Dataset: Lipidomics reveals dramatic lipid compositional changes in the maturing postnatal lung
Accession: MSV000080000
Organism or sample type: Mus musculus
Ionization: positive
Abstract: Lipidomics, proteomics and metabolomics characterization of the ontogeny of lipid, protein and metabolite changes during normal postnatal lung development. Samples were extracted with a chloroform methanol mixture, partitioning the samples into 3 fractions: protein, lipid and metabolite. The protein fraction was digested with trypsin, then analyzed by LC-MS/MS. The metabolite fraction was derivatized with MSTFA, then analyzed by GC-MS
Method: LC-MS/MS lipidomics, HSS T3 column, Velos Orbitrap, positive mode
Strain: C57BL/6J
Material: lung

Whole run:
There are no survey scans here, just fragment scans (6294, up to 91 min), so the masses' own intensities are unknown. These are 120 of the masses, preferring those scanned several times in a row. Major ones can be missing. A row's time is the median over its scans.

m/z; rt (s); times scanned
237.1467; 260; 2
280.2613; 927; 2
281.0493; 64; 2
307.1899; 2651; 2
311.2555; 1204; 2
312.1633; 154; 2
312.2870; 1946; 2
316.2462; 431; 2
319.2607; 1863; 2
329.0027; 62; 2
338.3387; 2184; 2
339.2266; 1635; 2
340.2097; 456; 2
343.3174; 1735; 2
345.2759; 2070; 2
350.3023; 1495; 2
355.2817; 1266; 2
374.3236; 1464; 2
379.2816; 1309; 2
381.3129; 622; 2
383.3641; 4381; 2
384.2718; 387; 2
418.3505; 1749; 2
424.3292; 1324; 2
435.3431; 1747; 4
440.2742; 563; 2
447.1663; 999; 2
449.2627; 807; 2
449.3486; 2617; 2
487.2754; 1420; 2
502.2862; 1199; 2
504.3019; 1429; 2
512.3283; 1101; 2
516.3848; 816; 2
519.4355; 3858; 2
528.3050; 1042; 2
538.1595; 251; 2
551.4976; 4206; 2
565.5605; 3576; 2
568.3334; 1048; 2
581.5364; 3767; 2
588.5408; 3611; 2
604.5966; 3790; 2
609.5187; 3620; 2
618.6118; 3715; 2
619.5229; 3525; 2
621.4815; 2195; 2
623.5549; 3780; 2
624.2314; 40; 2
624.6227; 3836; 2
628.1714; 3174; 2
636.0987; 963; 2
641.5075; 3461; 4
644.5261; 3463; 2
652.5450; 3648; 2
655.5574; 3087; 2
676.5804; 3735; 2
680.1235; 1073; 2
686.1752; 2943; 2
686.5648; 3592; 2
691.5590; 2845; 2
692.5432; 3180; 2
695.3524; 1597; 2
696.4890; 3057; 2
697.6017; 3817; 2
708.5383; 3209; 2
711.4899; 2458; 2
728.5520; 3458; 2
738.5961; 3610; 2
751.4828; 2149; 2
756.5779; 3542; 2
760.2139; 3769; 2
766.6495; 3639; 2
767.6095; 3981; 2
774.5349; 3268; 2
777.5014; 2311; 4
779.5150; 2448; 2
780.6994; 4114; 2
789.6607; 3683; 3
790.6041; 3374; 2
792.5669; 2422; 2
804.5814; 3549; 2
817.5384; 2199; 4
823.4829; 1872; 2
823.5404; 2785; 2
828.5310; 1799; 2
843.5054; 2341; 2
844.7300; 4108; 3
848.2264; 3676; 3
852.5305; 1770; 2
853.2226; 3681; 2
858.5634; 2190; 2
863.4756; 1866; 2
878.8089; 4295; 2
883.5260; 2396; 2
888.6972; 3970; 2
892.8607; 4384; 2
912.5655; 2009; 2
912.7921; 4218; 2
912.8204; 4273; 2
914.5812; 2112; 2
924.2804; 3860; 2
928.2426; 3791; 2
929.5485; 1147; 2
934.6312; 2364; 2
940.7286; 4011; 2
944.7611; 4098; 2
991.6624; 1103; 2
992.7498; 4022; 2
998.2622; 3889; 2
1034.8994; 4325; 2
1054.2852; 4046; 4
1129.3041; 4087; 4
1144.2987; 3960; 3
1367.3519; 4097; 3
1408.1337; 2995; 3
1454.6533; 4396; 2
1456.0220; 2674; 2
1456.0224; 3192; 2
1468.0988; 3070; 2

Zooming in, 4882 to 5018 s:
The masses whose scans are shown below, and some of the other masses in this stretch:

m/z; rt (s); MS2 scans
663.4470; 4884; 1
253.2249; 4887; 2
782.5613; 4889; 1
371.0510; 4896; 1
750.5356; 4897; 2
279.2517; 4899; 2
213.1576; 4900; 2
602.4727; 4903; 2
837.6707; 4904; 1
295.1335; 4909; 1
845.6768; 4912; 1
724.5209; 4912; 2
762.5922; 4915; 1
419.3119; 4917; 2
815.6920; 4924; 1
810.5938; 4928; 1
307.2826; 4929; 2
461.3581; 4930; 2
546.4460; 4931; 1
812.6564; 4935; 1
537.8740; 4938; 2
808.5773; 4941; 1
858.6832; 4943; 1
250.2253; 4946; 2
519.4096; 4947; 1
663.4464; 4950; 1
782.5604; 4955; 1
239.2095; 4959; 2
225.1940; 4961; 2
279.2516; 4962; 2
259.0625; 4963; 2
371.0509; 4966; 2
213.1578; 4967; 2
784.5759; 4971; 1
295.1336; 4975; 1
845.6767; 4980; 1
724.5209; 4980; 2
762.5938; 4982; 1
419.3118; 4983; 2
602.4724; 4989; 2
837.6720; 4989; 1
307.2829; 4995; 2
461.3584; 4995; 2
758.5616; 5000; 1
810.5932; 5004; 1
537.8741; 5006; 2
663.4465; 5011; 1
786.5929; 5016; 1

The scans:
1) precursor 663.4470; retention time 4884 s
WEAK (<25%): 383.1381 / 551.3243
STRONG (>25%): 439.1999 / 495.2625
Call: Likely Tris(2,4-di-tert-butylphenyl)phosphate, CC(C)(C)c1ccc(OP(=O)(Oc2ccc(C(C)(C)C)cc2C(C)(C)C)Oc2ccc(C(C)(C)C)cc2C(C)(C)C)c(C(C)(C)C)c1 or a close isomer (C42H63O4P, [M+H]+). Likely class: Organic phosphoric acids and derivatives.
Chance of each structure for C42H63O4P [M+H]+:
0.43 Tris(2,4-di-tert-butylphenyl)phosphate, CC(C)(C)c1ccc(OP(=O)(Oc2ccc(C(C)(C)C)cc2C(C)(C)C)Oc2ccc(C(C)(C)C)cc2C(C)(C)C)c(C(C)(C)C)c1
0.03 tris(3,5-ditert-butylphenyl) phosphate, CC(C)(C)c1cc(OP(=O)(Oc2cc(C(C)(C)C)cc(C(C)(C)C)c2)Oc2cc(C(C)(C)C)cc(C(C)(C)C)c2)cc(C(C)(C)C)c1
0.54 something else
Fragment ions:
m/z 383.1381 C22H24O4P+
m/z 439.1999 C26H32O4P+
m/z 495.2625 C30H40O4P+ loss of C12H24
m/z 551.3243 C34H48O4P+ loss of C8H16

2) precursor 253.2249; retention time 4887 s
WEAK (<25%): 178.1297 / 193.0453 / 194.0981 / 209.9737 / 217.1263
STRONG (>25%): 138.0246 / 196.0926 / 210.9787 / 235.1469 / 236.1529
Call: Composition C15H29N2O+; not identified further. A better scan would help confirm this. Much of the strong signal is not assigned to this ion.

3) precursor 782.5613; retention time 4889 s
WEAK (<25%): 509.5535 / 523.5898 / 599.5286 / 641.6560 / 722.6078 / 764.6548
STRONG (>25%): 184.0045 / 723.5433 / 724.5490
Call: Best ion formula, uncertain: C44H81NO8P+. A better scan would help confirm this. Much of the strong signal is not assigned to this ion.

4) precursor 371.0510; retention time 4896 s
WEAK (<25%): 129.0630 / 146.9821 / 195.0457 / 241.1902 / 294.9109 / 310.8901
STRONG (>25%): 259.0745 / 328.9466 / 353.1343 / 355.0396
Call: Reads as metal adduct ion. A better scan would help confirm this.

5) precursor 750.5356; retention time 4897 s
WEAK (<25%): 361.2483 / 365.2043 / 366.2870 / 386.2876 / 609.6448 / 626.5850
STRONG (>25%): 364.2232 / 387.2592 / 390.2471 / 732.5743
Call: Composition C43H77NO7P+; not identified further. A better scan would help confirm this.

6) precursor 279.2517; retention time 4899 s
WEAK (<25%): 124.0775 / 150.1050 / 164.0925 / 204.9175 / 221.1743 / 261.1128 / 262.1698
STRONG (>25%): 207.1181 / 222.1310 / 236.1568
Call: Best ion formula, uncertain: C16H31N4+. A better scan would help confirm this. Much of the strong signal is not assigned to this ion.

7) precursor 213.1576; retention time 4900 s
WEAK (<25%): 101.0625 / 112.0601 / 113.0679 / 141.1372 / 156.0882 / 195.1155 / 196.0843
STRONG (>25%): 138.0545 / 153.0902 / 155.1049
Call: Best ion formula, uncertain: C11H21N2O2+.
Fragment ions:
m/z 141.1372 C8H17N2+ loss of C3H4O2
m/z 153.0902 C9H13O2+ loss of C2H8N2
m/z 155.1049 C9H15O2+ loss of C2H6N2

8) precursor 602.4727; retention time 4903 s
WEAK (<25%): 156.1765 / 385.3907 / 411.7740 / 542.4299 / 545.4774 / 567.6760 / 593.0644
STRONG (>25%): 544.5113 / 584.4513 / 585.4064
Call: Best ion formula, uncertain: C37H64NO5+. A better scan would help confirm this.

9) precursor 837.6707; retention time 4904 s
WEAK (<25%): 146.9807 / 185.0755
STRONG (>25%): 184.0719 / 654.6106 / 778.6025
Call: Probably SM 42:1;O2, C47H95N2O6P, as [M+Na]+.
Fragment ions:
m/z 146.9807 C2H5NaO4P+
m/z 654.6106 C42H81NNaO2+ loss of C5H14NO4P
m/z 778.6025 C44H86NNaO6P+ loss of C3H9N

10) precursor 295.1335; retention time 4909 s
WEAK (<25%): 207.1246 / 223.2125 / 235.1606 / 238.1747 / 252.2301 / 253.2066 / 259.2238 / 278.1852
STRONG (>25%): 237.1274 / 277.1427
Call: Reads as siloxane background ion. A better scan would help confirm this.

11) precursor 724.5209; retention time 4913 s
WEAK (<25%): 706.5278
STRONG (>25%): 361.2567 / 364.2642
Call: Best ion formula, uncertain: C41H75NO7P+.

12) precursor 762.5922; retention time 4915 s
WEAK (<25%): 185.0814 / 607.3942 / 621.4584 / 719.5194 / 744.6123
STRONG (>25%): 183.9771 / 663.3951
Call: Best ion formula, uncertain: C42H85NO8P+. A better scan would help confirm this.

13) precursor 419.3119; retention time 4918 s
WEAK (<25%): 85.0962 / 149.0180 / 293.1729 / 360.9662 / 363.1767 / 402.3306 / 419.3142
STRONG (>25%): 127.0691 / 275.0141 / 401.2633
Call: Best ion formula, uncertain: C26H43O4+. Much of the strong signal is not assigned to this ion.

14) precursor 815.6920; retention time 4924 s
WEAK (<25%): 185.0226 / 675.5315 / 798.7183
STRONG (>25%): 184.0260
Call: Best ion formula, uncertain: C47H96N2O6P+.

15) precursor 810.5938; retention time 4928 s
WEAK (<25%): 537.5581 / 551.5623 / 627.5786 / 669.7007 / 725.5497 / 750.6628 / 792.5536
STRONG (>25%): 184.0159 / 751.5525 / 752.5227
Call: Best ion formula, uncertain: C46H85NO8P+.

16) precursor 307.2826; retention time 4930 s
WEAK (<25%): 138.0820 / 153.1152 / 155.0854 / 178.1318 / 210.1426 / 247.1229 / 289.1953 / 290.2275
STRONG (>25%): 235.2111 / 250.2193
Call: Composition C18H35N4+; not identified further. A better scan would help confirm this. Much of the strong signal is not assigned to this ion.

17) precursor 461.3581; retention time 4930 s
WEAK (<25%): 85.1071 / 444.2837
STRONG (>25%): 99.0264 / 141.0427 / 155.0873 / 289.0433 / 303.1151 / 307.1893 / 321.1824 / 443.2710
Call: Composition C29H49O4+; not identified further. A better scan would help confirm this. Much of the strong signal is not assigned to this ion.

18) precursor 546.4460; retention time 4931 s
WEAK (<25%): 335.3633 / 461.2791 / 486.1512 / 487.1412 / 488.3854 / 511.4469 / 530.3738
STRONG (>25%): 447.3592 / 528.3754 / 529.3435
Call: Best ion formula, uncertain: C34H60NO4+.

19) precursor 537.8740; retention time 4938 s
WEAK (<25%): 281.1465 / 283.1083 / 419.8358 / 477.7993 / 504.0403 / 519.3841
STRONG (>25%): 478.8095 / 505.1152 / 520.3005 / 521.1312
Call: Reads as inorganic or metal-containing ion. A better scan would help confirm this.

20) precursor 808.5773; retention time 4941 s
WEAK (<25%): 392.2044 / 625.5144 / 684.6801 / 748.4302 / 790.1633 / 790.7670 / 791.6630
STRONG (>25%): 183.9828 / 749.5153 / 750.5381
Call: Best ion formula, uncertain: C44H84NNaO8P+. This ion alone may not settle the call.

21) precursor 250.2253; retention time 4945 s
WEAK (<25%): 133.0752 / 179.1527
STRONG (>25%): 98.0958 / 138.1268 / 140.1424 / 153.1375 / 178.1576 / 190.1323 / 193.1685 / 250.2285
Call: By mass alone: 153.1375 C9H17N2+, 140.1424 C9H18N+, 138.1268 C9H16N+, 98.0958 C6H12N+. No confident formula. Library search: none.

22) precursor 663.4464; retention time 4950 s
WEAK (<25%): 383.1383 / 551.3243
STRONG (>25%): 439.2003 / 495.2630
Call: Likely Tris(2,4-di-tert-butylphenyl)phosphate, CC(C)(C)c1ccc(OP(=O)(Oc2ccc(C(C)(C)C)cc2C(C)(C)C)Oc2ccc(C(C)(C)C)cc2C(C)(C)C)c(C(C)(C)C)c1 or a close isomer (C42H63O4P, [M+H]+). Likely class: Organic phosphoric acids and derivatives.
Chance of each structure for C42H63O4P [M+H]+:
0.43 Tris(2,4-di-tert-butylphenyl)phosphate, CC(C)(C)c1ccc(OP(=O)(Oc2ccc(C(C)(C)C)cc2C(C)(C)C)Oc2ccc(C(C)(C)C)cc2C(C)(C)C)c(C(C)(C)C)c1
0.03 tris(3,5-ditert-butylphenyl) phosphate, CC(C)(C)c1cc(OP(=O)(Oc2cc(C(C)(C)C)cc(C(C)(C)C)c2)Oc2cc(C(C)(C)C)cc(C(C)(C)C)c2)cc(C(C)(C)C)c1
0.54 something else
Fragment ions:
m/z 383.1383 C22H24O4P+
m/z 439.2003 C26H32O4P+
m/z 495.2630 C30H40O4P+ loss of C12H24
m/z 551.3243 C34H48O4P+ loss of C8H16

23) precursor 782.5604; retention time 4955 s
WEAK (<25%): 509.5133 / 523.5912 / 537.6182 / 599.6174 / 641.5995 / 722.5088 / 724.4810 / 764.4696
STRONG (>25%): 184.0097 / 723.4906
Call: Probably PC 34:1, C42H82NO8P, as [M+Na]+.
Fragment ions:
m/z 723.4906 C39H73NaO8P+ loss of C3H9N
m/z 724.4810 C38H72NNaO8P+ loss of C4H10

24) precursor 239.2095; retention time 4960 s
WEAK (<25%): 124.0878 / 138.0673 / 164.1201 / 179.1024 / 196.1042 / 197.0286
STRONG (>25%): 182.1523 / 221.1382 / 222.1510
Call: Composition C14H27N2O+; not identified further. A better scan would help confirm this. Much of the strong signal is not assigned to this ion.

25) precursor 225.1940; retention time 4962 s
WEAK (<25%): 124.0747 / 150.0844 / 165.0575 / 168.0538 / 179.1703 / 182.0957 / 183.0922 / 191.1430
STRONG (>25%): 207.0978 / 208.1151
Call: Composition C13H25N2O+; not identified further. A better scan would help confirm this. Much of the strong signal is not assigned to this ion.

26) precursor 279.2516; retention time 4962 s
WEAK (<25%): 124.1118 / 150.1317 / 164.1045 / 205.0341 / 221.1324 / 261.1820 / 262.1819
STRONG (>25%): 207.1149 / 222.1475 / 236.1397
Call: Best ion formula, uncertain: C16H31N4+. A better scan would help confirm this. Much of the strong signal is not assigned to this ion.

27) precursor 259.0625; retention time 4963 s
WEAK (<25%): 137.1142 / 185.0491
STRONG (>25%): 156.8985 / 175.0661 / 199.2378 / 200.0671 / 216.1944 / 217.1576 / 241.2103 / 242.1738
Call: No confident formula. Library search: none.

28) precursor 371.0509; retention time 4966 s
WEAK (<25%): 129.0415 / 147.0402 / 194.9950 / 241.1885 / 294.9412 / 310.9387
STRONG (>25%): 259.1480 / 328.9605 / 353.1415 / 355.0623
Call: Reads as metal adduct ion. A better scan would help confirm this.

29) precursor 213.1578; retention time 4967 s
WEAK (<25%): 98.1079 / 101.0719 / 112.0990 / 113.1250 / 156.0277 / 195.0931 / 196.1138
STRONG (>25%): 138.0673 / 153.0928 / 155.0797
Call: Composition C11H21N2O2+; not identified further. A better scan would help confirm this. Much of the strong signal is not assigned to this ion.

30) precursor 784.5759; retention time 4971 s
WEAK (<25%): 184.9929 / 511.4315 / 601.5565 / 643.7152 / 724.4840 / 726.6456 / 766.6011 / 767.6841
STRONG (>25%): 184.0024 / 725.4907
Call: Best ion formula, uncertain: C42H84NNaO8P+.

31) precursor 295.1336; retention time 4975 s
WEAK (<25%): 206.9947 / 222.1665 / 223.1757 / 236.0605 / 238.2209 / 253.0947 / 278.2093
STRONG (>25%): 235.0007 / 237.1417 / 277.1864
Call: Losses from the precursor: C3H9N to 236.0605. No confident formula. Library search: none.

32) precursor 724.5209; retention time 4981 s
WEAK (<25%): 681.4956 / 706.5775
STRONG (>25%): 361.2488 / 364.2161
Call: Composition C41H75NO7P+; not identified further. Likely class: Glycerophospholipids. A better scan would help confirm this.

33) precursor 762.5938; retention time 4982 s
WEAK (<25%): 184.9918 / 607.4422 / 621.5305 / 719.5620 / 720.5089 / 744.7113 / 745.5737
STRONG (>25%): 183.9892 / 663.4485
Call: Best ion formula, uncertain: C42H85NO8P+. A better scan would help confirm this.

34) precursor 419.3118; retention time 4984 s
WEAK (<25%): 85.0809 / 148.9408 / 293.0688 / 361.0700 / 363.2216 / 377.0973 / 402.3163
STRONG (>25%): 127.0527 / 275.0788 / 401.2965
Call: Best ion formula, uncertain: C26H43O4+. Much of the strong signal is not assigned to this ion.

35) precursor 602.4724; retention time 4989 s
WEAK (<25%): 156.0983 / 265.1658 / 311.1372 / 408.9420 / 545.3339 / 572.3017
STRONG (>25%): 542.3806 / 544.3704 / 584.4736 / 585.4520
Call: Best ion formula, uncertain: C37H64NO5+. A better scan would help confirm this.

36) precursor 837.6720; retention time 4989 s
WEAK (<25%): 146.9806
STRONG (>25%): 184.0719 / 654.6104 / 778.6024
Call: Probably SM 42:1;O2, C47H95N2O6P, as [M+Na]+.
Fragment ions:
m/z 146.9806 C2H5NaO4P+
m/z 654.6104 C42H81NNaO2+ loss of C5H14NO4P
m/z 778.6024 C44H86NNaO6P+ loss of C3H9N

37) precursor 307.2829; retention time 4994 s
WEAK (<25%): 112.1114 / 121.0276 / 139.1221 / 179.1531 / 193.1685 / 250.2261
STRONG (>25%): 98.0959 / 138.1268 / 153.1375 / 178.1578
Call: Ion C18H35N4+, likely [M+H]+ of C18H34N4; structure open.
Chance of each structure for C18H34N4 [M+H]+:
0.22 CC1(C)CC(=NN=C2CC(C)(C)NC(C)(C)C2)CC(C)(C)N1
0.09 CCC1CC(=NN=C2CC(C)(C)NC(C)(C)C2)CC(C)(C)N1
0.69 something else
Fragment ions:
m/z 98.0959 C6H12N+
m/z 112.1114 C7H14N+ loss of C11H21N3
m/z 138.1268 C9H16N+ loss of C9H19N3
m/z 139.1221 C8H15N2+ loss of C10H20N2
m/z 153.1375 C9H17N2+ loss of C9H18N2
m/z 178.1578 C12H20N+ loss of C6H15N3
m/z 179.1531 C11H19N2+ loss of C7H16N2
m/z 193.1685 C12H21N2+ loss of C6H14N2
m/z 250.2261 C15H28N3+ loss of C3H7N

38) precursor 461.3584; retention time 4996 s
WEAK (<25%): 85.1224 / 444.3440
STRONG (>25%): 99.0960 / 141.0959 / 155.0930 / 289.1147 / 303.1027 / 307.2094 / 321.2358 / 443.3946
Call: Best ion formula, uncertain: C29H49O4+. A better scan would help confirm this. Much of the strong signal is not assigned to this ion.

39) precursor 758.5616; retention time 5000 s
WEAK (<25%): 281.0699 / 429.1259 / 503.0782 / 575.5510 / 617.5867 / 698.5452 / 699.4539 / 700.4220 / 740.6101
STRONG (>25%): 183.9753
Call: Best ion formula, uncertain: C42H81NO8P+. Likely class: Glycerophospholipids.
Fragment ions:
m/z 698.5452 C40H77NO6P+ loss of C2H4O2

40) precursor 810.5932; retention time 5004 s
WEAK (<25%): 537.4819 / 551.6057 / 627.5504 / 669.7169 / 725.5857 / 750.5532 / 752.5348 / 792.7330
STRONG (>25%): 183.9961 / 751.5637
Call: Best ion formula, uncertain: C46H85NO8P+. A better scan would help confirm this.

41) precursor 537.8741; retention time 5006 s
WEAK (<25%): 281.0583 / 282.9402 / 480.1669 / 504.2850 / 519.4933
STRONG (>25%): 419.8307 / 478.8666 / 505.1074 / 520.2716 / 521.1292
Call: Reads as inorganic or metal-containing ion. A better scan would help confirm this.

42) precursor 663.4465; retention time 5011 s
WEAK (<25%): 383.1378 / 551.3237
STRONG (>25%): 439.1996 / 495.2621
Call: Likely Tris(2,4-di-tert-butylphenyl)phosphate, CC(C)(C)c1ccc(OP(=O)(Oc2ccc(C(C)(C)C)cc2C(C)(C)C)Oc2ccc(C(C)(C)C)cc2C(C)(C)C)c(C(C)(C)C)c1 or a close isomer (C42H63O4P, [M+H]+). Likely class: Organic phosphoric acids and derivatives.
Chance of each structure for C42H63O4P [M+H]+:
0.43 Tris(2,4-di-tert-butylphenyl)phosphate, CC(C)(C)c1ccc(OP(=O)(Oc2ccc(C(C)(C)C)cc2C(C)(C)C)Oc2ccc(C(C)(C)C)cc2C(C)(C)C)c(C(C)(C)C)c1
0.03 tris(3,5-ditert-butylphenyl) phosphate, CC(C)(C)c1cc(OP(=O)(Oc2cc(C(C)(C)C)cc(C(C)(C)C)c2)Oc2cc(C(C)(C)C)cc(C(C)(C)C)c2)cc(C(C)(C)C)c1
0.54 something else
Fragment ions:
m/z 383.1378 C22H24O4P+
m/z 439.1996 C26H32O4P+
m/z 495.2621 C30H40O4P+ loss of C12H24
m/z 551.3237 C34H48O4P+ loss of C8H16

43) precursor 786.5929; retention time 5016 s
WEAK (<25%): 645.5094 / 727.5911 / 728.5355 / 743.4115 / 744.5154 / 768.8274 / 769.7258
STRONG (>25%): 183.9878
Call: Best ion formula, uncertain: C44H85NO8P+.

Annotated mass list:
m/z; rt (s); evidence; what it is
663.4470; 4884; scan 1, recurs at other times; likely Tris(2,4-di-tert-butylphenyl)phosphate or an isomer, C42H63O4P [M+H]+, usually a lab contaminant (perhaps background, or a peak's tail)
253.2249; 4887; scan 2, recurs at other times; probably C15H29N2O+ (the spectrum may be mixed) (perhaps background, or a peak's tail)
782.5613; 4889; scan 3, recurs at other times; tentatively C44H81NO8P+ (the spectrum may be mixed) (perhaps background, or a peak's tail)
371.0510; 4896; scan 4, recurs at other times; probably a metal adduct ion (perhaps background, or a peak's tail)
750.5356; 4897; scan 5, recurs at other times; probably C43H77NO7P+ (perhaps background, or a peak's tail)
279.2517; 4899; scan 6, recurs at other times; tentatively C16H31N4+ (the spectrum may be mixed) (perhaps background, or a peak's tail)
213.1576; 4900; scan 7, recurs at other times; tentatively C11H21N2O2+ (perhaps background, or a peak's tail)
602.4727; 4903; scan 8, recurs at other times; tentatively C37H64NO5+ (perhaps background, or a peak's tail)
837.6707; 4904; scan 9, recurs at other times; likely SM 42:1;O2, C47H95N2O6P [M+Na]+ (perhaps background, or a peak's tail)
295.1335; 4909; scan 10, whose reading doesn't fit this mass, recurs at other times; unlabelled (perhaps background, or a peak's tail)
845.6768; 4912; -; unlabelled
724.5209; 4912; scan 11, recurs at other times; tentatively C41H75NO7P+ (perhaps background, or a peak's tail)
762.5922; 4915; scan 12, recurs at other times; tentatively C42H85NO8P+ (perhaps background, or a peak's tail)
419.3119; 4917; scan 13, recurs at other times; tentatively C26H43O4+ (the spectrum may be mixed) (perhaps background, or a peak's tail)
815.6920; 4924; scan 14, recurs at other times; tentatively C47H96N2O6P+ (perhaps background, or a peak's tail)
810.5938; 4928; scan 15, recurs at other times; tentatively C46H85NO8P+ (perhaps background, or a peak's tail)
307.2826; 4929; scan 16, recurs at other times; probably C18H35N4+ (the spectrum may be mixed) (perhaps background, or a peak's tail)
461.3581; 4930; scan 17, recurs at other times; probably C29H49O4+ (the spectrum may be mixed) (perhaps background, or a peak's tail)
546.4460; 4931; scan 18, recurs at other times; tentatively C34H60NO4+ (perhaps background, or a peak's tail)
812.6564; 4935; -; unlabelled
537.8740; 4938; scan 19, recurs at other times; probably an inorganic or metal-containing ion (perhaps background, or a peak's tail)
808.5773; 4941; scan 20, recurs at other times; tentatively C44H84NNaO8P+ (perhaps background, or a peak's tail)
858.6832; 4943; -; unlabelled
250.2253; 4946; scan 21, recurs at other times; unlabelled (perhaps background, or a peak's tail)
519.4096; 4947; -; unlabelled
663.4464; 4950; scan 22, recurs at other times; likely Tris(2,4-di-tert-butylphenyl)phosphate or an isomer, C42H63O4P [M+H]+, usually a lab contaminant (perhaps background, or a peak's tail)
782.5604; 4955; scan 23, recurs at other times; likely PC 34:1, C42H82NO8P [M+Na]+ (perhaps background, or a peak's tail)
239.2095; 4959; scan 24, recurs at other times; probably C14H27N2O+ (the spectrum may be mixed) (perhaps background, or a peak's tail)
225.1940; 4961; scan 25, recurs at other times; probably C13H25N2O+ (the spectrum may be mixed) (perhaps background, or a peak's tail)
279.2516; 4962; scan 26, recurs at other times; tentatively C16H31N4+ (the spectrum may be mixed) (perhaps background, or a peak's tail)
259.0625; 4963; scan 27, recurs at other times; unlabelled (perhaps background, or a peak's tail)
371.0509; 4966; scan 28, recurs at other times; probably a metal adduct ion (perhaps background, or a peak's tail)
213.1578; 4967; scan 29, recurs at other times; probably C11H21N2O2+ (the spectrum may be mixed) (perhaps background, or a peak's tail)
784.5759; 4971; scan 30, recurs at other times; tentatively C42H84NNaO8P+ (perhaps background, or a peak's tail)
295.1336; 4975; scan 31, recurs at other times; unlabelled (perhaps background, or a peak's tail)
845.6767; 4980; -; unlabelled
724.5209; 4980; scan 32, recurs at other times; probably C41H75NO7P+ (perhaps background, or a peak's tail)
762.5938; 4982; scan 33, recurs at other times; tentatively C42H85NO8P+ (perhaps background, or a peak's tail)
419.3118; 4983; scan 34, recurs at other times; tentatively C26H43O4+ (the spectrum may be mixed) (perhaps background, or a peak's tail)
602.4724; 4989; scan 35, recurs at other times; tentatively C37H64NO5+ (perhaps background, or a peak's tail)
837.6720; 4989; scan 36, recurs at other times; likely SM 42:1;O2, C47H95N2O6P [M+Na]+ (perhaps background, or a peak's tail)
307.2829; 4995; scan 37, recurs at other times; probably C18H34N4 [M+H]+ (perhaps background, or a peak's tail)
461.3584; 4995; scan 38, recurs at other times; tentatively C29H49O4+ (the spectrum may be mixed) (perhaps background, or a peak's tail)
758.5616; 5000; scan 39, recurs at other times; tentatively C42H81NO8P+ (perhaps background, or a peak's tail)
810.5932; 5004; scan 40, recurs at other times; tentatively C46H85NO8P+ (perhaps background, or a peak's tail)
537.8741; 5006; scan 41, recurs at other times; probably an inorganic or metal-containing ion (perhaps background, or a peak's tail)
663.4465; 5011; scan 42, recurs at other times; likely Tris(2,4-di-tert-butylphenyl)phosphate or an isomer, C42H63O4P [M+H]+, usually a lab contaminant (perhaps background, or a peak's tail)
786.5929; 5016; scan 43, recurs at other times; tentatively C44H85NO8P+ (perhaps background, or a peak's tail)